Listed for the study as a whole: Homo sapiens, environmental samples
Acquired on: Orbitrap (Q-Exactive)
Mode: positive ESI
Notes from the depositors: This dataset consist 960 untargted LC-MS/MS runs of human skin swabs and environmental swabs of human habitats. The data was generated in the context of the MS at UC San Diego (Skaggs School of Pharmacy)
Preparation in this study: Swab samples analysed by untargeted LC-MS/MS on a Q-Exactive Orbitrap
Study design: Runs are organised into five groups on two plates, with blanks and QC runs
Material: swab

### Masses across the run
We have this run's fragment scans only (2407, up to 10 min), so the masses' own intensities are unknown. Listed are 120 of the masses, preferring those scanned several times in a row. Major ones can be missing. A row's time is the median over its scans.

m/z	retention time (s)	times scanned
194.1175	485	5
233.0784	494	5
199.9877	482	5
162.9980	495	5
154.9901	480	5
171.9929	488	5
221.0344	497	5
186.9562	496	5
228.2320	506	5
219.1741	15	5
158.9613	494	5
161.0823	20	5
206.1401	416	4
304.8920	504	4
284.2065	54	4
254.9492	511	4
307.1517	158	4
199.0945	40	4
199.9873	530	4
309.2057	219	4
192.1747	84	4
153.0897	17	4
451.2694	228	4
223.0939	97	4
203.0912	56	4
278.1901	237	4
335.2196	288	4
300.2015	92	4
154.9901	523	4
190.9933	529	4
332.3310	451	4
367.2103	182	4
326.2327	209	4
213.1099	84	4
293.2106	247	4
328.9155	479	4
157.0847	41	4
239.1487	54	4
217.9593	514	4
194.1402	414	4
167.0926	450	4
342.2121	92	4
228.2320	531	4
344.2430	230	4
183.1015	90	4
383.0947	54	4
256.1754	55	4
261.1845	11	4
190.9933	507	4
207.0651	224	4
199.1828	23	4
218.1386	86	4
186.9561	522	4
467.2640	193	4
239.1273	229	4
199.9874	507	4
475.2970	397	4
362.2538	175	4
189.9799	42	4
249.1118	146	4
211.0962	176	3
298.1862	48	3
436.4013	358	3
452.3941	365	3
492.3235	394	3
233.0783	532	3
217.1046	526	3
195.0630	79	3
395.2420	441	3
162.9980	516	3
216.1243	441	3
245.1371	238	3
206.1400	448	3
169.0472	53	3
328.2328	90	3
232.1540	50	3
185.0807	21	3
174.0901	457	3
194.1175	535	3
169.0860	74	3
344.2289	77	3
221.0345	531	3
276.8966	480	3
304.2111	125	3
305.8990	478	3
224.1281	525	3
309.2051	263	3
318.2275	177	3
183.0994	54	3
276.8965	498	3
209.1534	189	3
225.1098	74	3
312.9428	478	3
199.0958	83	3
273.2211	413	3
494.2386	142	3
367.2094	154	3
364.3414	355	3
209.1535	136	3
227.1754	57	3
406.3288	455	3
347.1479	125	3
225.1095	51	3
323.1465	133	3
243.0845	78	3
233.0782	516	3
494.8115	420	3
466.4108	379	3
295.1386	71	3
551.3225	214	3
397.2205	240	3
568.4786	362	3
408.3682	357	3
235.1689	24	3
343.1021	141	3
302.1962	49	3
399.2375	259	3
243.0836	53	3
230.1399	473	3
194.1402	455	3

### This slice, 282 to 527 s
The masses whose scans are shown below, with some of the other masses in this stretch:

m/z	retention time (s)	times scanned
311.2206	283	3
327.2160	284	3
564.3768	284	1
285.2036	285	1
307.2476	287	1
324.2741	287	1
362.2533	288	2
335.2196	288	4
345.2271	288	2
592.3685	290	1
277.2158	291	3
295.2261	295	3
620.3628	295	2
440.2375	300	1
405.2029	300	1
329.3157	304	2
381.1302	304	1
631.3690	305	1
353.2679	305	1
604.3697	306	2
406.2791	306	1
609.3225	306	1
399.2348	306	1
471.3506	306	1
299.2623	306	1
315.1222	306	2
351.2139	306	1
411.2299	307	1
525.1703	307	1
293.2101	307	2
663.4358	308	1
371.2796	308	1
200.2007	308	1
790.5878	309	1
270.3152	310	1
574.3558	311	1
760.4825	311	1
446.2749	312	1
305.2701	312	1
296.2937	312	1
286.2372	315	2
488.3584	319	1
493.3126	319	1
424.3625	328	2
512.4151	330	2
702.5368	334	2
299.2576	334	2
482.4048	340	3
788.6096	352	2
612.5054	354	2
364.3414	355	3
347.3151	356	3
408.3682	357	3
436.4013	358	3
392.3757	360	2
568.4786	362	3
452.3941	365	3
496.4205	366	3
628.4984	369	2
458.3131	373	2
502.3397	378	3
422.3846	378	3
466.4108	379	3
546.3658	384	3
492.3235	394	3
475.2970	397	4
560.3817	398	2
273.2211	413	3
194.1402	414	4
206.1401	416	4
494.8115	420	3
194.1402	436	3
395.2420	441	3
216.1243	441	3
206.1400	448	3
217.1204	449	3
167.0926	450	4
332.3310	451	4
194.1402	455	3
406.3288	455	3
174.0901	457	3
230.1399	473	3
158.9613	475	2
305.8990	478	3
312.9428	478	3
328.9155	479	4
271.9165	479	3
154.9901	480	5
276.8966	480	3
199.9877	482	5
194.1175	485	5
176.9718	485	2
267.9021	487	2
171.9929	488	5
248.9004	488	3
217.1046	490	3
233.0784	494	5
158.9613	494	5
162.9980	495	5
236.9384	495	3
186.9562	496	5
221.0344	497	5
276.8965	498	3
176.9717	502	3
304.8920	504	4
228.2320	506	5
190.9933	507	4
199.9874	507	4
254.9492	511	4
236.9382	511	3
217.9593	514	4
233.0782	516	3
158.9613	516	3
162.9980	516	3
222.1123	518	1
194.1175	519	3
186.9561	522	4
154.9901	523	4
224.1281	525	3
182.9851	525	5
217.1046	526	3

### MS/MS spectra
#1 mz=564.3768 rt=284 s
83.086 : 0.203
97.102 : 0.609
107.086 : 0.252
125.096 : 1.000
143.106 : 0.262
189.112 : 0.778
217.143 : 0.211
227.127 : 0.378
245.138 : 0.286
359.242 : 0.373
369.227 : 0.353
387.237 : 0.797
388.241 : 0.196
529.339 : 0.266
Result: Assigned ions: 387.237 C20H35O7+, 189.112 C9H17O4+, 97.102 C7H13+. Likely formula C28H50O10 ([M+NH4]+, ion C28H54NO10+). Confidence 0.96.

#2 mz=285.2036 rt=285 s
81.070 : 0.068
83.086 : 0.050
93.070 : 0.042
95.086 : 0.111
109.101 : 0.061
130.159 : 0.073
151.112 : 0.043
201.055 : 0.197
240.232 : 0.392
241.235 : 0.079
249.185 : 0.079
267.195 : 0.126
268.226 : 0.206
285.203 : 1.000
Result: The ion is C14H30NaO4+. This ion alone may not settle the call.

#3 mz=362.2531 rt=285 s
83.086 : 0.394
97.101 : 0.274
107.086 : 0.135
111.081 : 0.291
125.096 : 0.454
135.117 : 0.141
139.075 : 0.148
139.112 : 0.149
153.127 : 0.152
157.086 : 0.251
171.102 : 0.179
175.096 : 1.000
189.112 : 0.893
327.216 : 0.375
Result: Likely formula C18H32O6 ([M+NH4]+, ion C18H36NO6+). Confidence 0.98.

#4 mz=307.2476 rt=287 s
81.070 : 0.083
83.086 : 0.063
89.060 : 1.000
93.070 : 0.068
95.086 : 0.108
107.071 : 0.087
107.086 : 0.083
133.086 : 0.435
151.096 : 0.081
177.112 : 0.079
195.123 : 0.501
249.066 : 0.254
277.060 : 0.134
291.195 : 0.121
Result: Likely formula C16H34O5 ([M+H]+, ion C16H35O5+). Confidence 0.98. Class: Organooxygen compounds.
Structure candidates for C16H34O5 [M+H]+, most likely first: CCCCCCCCOCCOCCOCCOCCO, p=34%; not listed, p=66%

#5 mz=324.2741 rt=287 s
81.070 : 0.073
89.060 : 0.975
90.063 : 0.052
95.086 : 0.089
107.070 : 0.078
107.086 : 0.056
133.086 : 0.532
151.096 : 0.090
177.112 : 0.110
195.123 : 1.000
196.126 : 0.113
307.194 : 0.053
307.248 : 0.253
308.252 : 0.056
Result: Appears at about the same time as scan 4, and the two masses fit one molecule, C16H34O5, as [M+H]+ there and [M+NH4]+ here. Fragments: 307.248 C16H35O5+, 195.123 C8H19O5+, 177.112 C8H17O4+, 151.096 C6H15O4+, 133.086 C6H13O3+, 89.060 C4H9O2+. Tentatively CCCCCCCCOCCOCCOCCOCCO (C16H34O5, [M+NH4]+). Confidence 0.63.
Structure candidates for C16H34O5 [M+NH4]+, most likely first: CCCCCCCCOCCOCCOCCOCCO, p=63%; not listed, p=37%

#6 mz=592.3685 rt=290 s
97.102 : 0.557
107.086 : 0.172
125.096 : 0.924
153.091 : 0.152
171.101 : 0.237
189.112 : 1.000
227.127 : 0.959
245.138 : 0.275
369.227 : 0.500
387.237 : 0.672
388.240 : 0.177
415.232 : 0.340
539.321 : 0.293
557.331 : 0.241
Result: Likely formula C29H50O11 ([M+NH4]+, ion C29H54NO11+). Confidence 1.00.

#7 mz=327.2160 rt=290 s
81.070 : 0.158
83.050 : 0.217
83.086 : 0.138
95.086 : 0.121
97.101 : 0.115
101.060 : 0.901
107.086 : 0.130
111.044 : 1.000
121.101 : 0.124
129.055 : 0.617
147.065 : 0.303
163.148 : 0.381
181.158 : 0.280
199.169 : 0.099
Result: Elutes with scan 3, and together they fit one molecule, C18H32O6, as [M+NH4]+ there and [M+H-H2O]+ here. The ion is then C18H31O5+.

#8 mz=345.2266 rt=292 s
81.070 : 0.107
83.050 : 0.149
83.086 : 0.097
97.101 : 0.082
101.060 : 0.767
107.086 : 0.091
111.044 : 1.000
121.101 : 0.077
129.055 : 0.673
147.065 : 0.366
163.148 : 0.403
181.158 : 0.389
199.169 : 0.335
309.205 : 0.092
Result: Elutes with scan 3, and the two masses fit one molecule, C18H32O6, as [M+NH4]+ there and [M+H]+ here. That would make the ion C18H33O6+.
Structure candidates for C18H32O6 [M+H]+, most likely first: O=C(O)CCCCCCCCCCCOC(=O)CCCCC(=O)O (in silico), p=12%; not listed, p=88%

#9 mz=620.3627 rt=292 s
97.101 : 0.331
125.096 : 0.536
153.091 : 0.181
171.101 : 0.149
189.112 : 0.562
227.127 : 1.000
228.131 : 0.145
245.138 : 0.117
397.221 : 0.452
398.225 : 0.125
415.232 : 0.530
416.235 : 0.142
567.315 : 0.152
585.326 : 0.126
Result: Peaks explained: 415.232 C21H35O8+, 227.127 C12H19O4+, 189.112 C9H17O4+. Ion formula probably C30H54NO12+.

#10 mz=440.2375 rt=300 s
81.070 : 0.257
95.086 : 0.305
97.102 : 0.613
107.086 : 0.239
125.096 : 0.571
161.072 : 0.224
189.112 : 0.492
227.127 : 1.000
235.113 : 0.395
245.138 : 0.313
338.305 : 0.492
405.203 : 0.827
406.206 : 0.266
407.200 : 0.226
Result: Low-mass fragments fit 107.086 C8H11+, 97.102 C7H13+, 95.086 C7H11+, 81.070 C6H9+.

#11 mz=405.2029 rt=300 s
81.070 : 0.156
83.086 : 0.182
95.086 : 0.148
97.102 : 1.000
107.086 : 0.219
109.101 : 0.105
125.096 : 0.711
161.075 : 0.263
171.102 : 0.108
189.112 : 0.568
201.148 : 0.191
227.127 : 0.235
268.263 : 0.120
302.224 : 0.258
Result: Tentative formulas, best first: C24H30NaO4+ 0.14. Low-mass fragments fit 107.086 C8H11+, 97.102 C7H13+, 95.086 C7H11+, 83.086 C6H11+, 81.070 C6H9+.

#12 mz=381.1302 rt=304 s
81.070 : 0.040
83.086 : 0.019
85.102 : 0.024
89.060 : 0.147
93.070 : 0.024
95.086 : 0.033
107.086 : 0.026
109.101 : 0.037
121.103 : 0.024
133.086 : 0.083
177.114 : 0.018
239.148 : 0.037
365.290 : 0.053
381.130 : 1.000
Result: Ion formula probably C20H22NaO6+. This scan alone may not settle the call. Confidence 0.76.
Structure candidates for C20H22O6 [M+Na]+, most likely first: pinoresinol, COc1cc(C2OCC3C(c4ccc(O)c(OC)c4)OCC23)ccc1O, p=20%; not listed, p=80%

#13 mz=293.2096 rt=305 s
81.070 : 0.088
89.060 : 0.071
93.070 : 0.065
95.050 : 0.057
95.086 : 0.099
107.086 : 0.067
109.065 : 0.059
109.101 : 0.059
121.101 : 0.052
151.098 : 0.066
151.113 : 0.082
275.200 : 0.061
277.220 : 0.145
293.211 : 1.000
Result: The ion is C18H29O3+. Confidence 1.00.

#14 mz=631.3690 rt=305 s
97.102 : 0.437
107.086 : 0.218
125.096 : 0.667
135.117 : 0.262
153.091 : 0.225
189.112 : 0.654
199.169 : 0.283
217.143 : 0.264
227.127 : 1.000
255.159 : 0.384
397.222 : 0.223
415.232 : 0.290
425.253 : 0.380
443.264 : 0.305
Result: Likely formula C32H54O12 ([M+H]+, ion C32H55O12+). Confidence 0.77.

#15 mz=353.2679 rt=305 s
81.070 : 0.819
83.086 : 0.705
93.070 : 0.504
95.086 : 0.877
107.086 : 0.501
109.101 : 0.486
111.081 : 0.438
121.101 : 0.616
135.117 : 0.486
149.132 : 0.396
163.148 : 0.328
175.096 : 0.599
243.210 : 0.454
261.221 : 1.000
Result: Tentatively the lipid MG 18:3 (C21H36O4, [M+H]+). Confidence 0.55.

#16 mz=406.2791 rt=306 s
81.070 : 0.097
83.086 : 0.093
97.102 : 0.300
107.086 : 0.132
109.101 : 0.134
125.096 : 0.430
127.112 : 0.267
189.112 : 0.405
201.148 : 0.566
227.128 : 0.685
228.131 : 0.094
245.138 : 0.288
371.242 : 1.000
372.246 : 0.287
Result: Assigned ions: 371.242 C20H35O6+, 201.148 C11H21O3+. Ion formula probably C20H40NO7+.

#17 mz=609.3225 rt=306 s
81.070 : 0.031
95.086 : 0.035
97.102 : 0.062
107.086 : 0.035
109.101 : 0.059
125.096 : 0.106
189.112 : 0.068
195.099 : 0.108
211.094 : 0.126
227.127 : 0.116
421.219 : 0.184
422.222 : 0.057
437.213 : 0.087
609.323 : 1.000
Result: Ion formula probably C30H50NaO11+.

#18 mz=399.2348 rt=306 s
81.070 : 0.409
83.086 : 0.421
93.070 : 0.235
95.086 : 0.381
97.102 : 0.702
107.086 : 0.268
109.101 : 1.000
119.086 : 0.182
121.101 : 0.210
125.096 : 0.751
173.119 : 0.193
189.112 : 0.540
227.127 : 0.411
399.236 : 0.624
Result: Peaks explained: 227.127 C12H19O4+, 189.112 C9H17O4+, 109.101 C8H13+, 97.102 C7H13+, 83.086 C6H11+, 81.070 C6H9+. Likely formula C21H34O7 ([M+H]+, ion C21H35O7+). Confidence 0.71.

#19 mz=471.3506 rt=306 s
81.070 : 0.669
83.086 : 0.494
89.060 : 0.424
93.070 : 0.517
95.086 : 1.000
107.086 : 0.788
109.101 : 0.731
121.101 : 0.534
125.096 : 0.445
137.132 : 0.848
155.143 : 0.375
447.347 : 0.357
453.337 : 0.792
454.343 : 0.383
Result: Ion formula probably C23H51O9+. This ion alone may not settle the call. Confidence 0.79.

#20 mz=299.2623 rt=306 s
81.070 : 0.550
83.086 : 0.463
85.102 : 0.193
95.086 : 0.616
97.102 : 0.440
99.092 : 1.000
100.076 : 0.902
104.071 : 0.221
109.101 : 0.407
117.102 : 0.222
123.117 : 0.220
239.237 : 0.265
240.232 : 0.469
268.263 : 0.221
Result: Low-mass fragments fit 99.092 C5H11N2+, 97.102 C7H13+, 95.086 C7H11+, 83.086 C6H11+, 81.070 C6H9+.

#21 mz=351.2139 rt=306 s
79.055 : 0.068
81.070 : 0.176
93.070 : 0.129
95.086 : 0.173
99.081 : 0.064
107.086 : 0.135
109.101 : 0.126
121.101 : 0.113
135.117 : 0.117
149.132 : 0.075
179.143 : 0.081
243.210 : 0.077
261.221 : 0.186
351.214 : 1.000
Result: Ion formula probably C18H32NaO5+. Confidence 0.72.

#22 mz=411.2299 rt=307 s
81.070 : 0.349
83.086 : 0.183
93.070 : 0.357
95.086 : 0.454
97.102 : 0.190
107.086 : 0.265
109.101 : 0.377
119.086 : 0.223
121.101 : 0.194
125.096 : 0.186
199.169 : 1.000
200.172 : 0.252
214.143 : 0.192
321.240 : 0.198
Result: Tentative formulas, best first: C21H35N2O4S+ 0.11. Low-mass fragments fit 109.101 C8H13+, 107.086 C8H11+, 95.086 C7H11+, 93.070 C7H9+, 81.070 C6H9+.

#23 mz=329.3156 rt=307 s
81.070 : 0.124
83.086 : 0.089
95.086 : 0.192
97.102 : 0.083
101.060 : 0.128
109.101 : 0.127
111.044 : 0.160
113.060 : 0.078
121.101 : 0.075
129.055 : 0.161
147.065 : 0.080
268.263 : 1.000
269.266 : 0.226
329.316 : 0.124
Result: Likely formula C19H40N2O2 ([M+H]+, ion C19H41N2O2+). This scan alone may not settle the call. Confidence 0.72.
Structure candidates for C19H40N2O2 [M+H]+, most likely first: N,N-dimethyl-3-(tetradecanoylamino)propan-1-amine oxide, CCCCCCCCCCCCCC(=O)NCCC[N+](C)(C)[O-], p=21%; not listed, p=79%

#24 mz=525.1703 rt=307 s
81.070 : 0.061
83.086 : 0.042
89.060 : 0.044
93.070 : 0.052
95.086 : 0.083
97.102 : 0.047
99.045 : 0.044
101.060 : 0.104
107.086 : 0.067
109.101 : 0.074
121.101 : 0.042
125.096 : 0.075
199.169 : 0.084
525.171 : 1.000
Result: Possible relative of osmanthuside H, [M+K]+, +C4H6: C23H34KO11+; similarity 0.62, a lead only. Tentative formulas, best first: C23H29N2O12+ 0.32. Low-mass fragments fit 109.101 C8H13+, 107.086 C8H11+, 101.060 C5H9O2+, 95.086 C7H11+, 81.070 C6H9+.

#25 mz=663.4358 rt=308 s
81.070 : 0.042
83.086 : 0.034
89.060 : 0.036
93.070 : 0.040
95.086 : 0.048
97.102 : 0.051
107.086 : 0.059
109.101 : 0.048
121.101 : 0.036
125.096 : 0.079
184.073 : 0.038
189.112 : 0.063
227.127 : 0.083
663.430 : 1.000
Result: Low-mass fragments fit 109.101 C8H13+, 107.086 C8H11+, 97.102 C7H13+, 95.086 C7H11+, 81.070 C6H9+.

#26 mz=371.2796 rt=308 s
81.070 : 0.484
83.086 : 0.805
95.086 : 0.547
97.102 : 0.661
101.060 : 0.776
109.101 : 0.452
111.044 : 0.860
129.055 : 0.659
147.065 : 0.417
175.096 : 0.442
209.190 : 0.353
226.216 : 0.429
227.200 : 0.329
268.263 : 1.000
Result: Ion formula probably C21H39O5+. This scan alone may not settle the call. Confidence 0.76.

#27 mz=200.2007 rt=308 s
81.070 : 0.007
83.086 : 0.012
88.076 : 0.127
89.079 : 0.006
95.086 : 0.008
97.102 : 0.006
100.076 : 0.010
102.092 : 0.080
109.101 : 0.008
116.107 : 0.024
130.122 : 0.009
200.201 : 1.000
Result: [M+H]+ of C12H25NO; probably Dodecanamide, CCCCCCCCCCCC(N)=O or a near isomer. Confidence 0.74.

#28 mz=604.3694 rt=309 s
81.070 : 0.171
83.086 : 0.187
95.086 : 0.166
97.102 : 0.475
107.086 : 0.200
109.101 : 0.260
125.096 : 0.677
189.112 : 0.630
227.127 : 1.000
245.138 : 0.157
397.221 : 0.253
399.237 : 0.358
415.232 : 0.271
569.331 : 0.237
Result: Assigned ions: 227.127 C12H19O4+, 189.112 C9H17O4+, 97.102 C7H13+. Ion formula probably C30H54NO11+.

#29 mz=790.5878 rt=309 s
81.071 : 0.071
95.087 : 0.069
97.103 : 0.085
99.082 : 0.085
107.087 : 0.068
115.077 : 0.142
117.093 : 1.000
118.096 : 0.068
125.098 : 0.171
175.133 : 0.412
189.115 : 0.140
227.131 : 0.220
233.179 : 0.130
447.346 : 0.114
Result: Ion formula probably C39H84NO14+. This scan alone may not settle the call. Some main peaks are unassigned, so the spectrum may be mixed.

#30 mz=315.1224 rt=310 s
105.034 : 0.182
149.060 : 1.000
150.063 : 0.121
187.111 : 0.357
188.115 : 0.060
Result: Assigned ions: 187.111 C13H15O+, 149.060 C9H9O2+, 105.034 C7H5O+. [M+H]+ of C18H18O5; probably Diethylene glycol dibenzoate, O=C(OCCOCCOC(=O)c1ccccc1)c1ccccc1 or a near isomer. Confidence 0.86.
Structure candidates for C18H18O5 [M+H]+, most likely first: Diethylene glycol dibenzoate, O=C(OCCOCCOC(=O)c1ccccc1)c1ccccc1, p=41%; not listed, p=59%

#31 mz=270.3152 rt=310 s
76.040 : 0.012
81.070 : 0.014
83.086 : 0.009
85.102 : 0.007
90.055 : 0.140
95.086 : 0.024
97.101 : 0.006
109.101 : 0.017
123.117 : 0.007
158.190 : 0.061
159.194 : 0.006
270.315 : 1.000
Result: The ion is C18H40N+.

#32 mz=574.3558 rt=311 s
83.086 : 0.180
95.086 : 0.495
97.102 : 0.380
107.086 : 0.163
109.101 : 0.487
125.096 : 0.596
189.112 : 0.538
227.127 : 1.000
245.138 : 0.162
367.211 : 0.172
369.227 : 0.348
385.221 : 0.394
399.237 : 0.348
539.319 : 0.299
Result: Mass differences fit H2O + NH3 to 539.319. Low-mass fragments fit 109.101 C8H13+, 107.086 C8H11+, 97.102 C7H13+, 95.086 C7H11+, 83.086 C6H11+.

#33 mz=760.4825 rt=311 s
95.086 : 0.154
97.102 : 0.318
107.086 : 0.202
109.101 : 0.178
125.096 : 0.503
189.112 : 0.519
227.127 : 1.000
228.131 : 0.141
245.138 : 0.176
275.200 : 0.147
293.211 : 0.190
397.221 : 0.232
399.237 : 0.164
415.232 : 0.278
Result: Fragments: 415.232 C21H35O8+, 397.221 C21H33O7+, 227.127 C12H19O4+, 189.112 C9H17O4+, 107.086 C8H11+, 97.102 C7H13+. Likely formula C39H66O13 ([M+NH4]+, ion C39H70NO13+). Confidence 0.86.

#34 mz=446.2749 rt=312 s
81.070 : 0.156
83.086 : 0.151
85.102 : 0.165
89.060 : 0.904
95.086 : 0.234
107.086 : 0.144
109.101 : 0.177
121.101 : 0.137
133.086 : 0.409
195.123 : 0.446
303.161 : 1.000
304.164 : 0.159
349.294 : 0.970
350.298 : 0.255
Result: The ion is C22H40NO8+. This scan alone may not settle the call. Confidence 0.95.

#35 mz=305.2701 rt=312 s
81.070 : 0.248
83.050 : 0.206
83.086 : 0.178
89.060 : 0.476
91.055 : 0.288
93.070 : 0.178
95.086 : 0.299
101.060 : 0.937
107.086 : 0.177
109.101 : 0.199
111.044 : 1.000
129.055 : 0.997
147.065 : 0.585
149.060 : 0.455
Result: Likely formula C17H36O4 ([M+H]+, ion C17H37O4+). Confidence 0.84. Class: Organooxygen compounds. This scan alone may not settle the call.
Structure candidates for C17H36O4 [M+H]+, most likely first: 2-[2-(2-undecoxyethoxy)ethoxy]ethanol, CCCCCCCCCCCOCCOCCOCCO, p=38%; not listed, p=62%

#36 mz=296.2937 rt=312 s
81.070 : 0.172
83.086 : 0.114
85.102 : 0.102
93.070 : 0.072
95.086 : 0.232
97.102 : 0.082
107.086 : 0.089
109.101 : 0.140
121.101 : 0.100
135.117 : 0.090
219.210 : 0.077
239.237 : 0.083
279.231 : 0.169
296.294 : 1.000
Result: Ion formula probably C19H38NO+. This scan alone may not settle the call. Confidence 0.72.

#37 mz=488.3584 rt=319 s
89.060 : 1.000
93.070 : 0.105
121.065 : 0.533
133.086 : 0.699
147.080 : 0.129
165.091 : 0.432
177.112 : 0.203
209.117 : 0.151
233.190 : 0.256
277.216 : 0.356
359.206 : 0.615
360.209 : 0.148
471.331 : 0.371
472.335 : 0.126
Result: Tentatively CC(C)(C)CC(C)(C)c1ccc(OCCOCCOCCOCCOCCOCCO)cc1 (C26H46O7, [M+NH4]+). Confidence 0.61.
Structure candidates for C26H46O7 [M+NH4]+, most likely first: CC(C)(C)CC(C)(C)c1ccc(OCCOCCOCCOCCOCCOCCO)cc1, p=61%; not listed, p=39%

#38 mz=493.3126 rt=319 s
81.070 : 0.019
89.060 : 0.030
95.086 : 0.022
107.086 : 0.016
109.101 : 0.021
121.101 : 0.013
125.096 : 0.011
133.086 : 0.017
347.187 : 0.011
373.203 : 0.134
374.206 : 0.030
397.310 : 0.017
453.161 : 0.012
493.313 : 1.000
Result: Appears at about the same time as scan 37, and together they fit one molecule, C26H46O7, as [M+NH4]+ there and [M+Na]+ here. That would make the ion C26H46NaO7+.

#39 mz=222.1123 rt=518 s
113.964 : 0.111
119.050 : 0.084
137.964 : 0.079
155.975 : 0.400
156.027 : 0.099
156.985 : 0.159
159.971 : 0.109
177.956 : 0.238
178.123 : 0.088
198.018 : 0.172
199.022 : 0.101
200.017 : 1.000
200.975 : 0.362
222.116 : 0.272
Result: The ion is C12H16NO3+. This scan alone may not settle the call. Some main peaks are unassigned, so the spectrum may be mixed.

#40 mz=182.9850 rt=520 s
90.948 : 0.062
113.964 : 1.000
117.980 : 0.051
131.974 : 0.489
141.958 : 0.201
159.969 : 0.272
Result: Reads as inorganic or metal-containing ion. Confidence 0.80.

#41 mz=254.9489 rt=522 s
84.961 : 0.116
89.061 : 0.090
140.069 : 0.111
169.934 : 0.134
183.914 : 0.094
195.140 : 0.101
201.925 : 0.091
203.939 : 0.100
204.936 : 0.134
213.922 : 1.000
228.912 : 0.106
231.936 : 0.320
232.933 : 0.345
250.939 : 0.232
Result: Reads as inorganic or metal-containing ion. Confidence 0.80.

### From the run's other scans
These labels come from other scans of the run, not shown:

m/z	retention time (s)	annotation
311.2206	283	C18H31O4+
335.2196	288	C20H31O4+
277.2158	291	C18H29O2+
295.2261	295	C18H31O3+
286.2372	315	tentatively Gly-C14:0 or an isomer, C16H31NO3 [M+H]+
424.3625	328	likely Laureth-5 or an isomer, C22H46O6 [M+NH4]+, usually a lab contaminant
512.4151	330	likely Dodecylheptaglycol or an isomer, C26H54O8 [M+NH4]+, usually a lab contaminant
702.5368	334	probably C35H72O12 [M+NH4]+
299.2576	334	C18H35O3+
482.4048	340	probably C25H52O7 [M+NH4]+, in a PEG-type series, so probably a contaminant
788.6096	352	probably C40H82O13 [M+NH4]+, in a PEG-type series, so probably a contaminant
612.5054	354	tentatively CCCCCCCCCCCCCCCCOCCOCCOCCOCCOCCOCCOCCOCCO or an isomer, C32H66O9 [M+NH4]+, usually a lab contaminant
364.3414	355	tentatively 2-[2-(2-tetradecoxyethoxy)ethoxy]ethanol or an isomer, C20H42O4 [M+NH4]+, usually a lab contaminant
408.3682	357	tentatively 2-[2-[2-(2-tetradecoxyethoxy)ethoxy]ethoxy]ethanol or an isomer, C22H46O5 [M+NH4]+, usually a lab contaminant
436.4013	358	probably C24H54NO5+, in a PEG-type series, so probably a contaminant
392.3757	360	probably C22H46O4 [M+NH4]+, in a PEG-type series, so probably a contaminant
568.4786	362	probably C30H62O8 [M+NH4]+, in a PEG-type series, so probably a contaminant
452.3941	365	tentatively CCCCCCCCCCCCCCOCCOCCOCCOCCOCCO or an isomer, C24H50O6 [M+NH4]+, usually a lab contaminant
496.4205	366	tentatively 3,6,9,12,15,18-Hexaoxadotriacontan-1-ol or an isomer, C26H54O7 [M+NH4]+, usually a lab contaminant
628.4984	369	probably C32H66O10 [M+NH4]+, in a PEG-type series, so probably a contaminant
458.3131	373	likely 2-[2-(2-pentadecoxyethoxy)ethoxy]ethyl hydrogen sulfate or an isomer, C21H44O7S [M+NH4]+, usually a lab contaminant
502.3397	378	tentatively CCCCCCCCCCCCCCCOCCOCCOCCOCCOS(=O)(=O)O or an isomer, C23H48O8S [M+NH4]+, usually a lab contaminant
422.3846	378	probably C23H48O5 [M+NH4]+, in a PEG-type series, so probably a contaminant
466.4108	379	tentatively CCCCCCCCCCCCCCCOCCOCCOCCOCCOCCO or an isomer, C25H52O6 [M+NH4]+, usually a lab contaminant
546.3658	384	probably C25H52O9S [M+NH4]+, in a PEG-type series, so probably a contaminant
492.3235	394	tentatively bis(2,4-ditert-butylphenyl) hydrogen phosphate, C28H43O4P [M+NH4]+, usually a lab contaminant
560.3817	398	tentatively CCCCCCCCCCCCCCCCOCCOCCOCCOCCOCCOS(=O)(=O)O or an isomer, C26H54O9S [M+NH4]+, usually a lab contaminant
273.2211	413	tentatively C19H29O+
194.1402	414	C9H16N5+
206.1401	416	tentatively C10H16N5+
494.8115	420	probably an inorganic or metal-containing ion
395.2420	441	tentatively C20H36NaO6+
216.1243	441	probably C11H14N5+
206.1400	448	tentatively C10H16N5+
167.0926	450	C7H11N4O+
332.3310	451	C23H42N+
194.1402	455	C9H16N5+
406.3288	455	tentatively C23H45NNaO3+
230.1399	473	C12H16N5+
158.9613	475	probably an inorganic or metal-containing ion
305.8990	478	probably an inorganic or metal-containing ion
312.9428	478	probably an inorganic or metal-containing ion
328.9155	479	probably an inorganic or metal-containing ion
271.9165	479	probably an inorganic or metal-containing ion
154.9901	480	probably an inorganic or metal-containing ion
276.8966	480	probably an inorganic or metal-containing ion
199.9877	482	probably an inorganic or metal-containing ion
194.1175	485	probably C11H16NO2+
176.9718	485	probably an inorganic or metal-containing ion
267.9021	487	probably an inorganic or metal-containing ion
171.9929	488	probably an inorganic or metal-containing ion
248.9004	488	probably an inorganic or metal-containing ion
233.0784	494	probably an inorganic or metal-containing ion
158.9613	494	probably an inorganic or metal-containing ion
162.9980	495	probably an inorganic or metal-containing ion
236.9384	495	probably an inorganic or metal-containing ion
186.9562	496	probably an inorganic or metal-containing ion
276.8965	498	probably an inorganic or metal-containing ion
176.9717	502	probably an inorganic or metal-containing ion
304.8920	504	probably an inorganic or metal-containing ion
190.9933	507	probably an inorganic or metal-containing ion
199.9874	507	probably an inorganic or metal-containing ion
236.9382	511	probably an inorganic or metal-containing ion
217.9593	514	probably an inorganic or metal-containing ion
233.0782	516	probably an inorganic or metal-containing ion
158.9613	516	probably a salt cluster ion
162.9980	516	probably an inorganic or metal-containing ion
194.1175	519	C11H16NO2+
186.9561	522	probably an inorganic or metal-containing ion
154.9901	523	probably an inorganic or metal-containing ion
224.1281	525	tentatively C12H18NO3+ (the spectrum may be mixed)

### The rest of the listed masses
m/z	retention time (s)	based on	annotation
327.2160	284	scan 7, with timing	probably [M+H-H2O]+ of the molecule that gives 345.2271 (C18H32O6)
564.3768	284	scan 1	probably C28H50O10 [M+NH4]+
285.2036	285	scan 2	probably C14H30NaO4+
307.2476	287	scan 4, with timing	probably [M+H]+ of the molecule that gives 324.2741 (tentatively CCCCCCCCOCCOCCOCCOCCO), usually a lab contaminant
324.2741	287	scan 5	tentatively CCCCCCCCOCCOCCOCCOCCO, C16H34O5 [M+NH4]+, usually a lab contaminant
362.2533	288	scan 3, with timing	probably [M+NH4]+ of the molecule that gives 345.2271 (C18H32O6)
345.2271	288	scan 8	probably C18H32O6 [M+H]+
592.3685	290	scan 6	probably C29H50O11 [M+NH4]+
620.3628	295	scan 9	tentatively C30H54NO12+
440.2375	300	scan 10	unknown
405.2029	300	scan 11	unknown
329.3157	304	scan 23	probably C19H40N2O2 [M+H]+
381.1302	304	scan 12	tentatively C20H22NaO6+
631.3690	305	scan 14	probably C32H54O12 [M+H]+
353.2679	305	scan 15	tentatively MG 18:3, C21H36O4 [M+H]+
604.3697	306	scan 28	tentatively C30H54NO11+
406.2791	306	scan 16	tentatively C20H40NO7+
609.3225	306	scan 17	tentatively C30H50NaO11+
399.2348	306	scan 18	probably C21H34O7 [M+H]+
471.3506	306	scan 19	tentatively C23H51O9+
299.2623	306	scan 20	unknown
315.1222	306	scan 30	likely Diethylene glycol dibenzoate or an isomer, C18H18O5 [M+H]+, usually a lab contaminant
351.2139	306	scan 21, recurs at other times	tentatively C18H32NaO5+ (perhaps background, or a peak's tail)
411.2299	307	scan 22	unknown
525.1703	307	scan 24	unknown
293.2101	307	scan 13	C18H29O3+
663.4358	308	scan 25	unknown
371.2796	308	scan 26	tentatively C21H39O5+
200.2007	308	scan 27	likely Dodecanamide or an isomer, C12H25NO [M+H]+, usually a lab contaminant
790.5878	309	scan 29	tentatively C39H84NO14+ (the spectrum may be mixed)
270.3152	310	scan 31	probably C18H40N+
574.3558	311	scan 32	unknown
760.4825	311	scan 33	probably C39H66O13 [M+NH4]+
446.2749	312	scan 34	probably C22H40NO8+
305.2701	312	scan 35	probably C17H36O4 [M+H]+
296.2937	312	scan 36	tentatively C19H38NO+
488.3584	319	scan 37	tentatively CC(C)(C)CC(C)(C)c1ccc(OCCOCCOCCOCCOCCOCCO)cc1, C26H46O7 [M+NH4]+, usually a lab contaminant
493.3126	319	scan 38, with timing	probably [M+Na]+ of the molecule that gives 488.3584 (C26H46O7), usually a lab contaminant
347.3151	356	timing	probably [M+H]+ of the molecule that gives 364.3414 (tentatively 2-[2-(2-tetradecoxyethoxy)ethoxy]ethanol or an isomer), usually a lab contaminant
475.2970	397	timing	probably [M+H]+ of the molecule that gives 492.3235 (C28H43O4P), usually a lab contaminant
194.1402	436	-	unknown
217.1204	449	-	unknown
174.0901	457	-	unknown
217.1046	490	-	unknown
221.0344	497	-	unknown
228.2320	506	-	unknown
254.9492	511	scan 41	probably an inorganic or metal-containing ion
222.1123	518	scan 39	probably C12H16NO3+ (the spectrum may be mixed)
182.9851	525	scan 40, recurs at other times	probably an inorganic or metal-containing ion (perhaps background, or a peak's tail)
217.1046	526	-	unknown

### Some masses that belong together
- At 287 s, 2 masses probably come from one molecule, tentatively CCCCCCCCOCCOCCOCCOCCO (C16H34O5), usually a lab contaminant: 324.2741 [M+NH4]+ and 307.2476 [M+H]+.
- At 288 s, 3 masses probably come from one molecule, C18H32O6: 345.2271 [M+H]+, 362.2533 [M+NH4]+ and 327.2160 [M+H-H2O]+.
- At 319 s, 2 masses probably come from one molecule, tentatively CC(C)(C)CC(C)(C)c1ccc(OCCOCCOCCOCCOCCOCCO)cc1 (C26H46O7), usually a lab contaminant: 488.3584 [M+NH4]+ and 493.3126 [M+Na]+.
- At 355 s, 2 masses probably come from one molecule, tentatively 2-[2-(2-tetradecoxyethoxy)ethoxy]ethanol or an isomer (C20H42O4), usually a lab contaminant: 364.3414 [M+NH4]+ and 347.3151 [M+H]+.
- At 394 s, 2 masses probably come from one molecule, tentatively bis(2,4-ditert-butylphenyl) hydrogen phosphate (C28H43O4P), usually a lab contaminant: 492.3235 [M+NH4]+ and 475.2970 [M+H]+.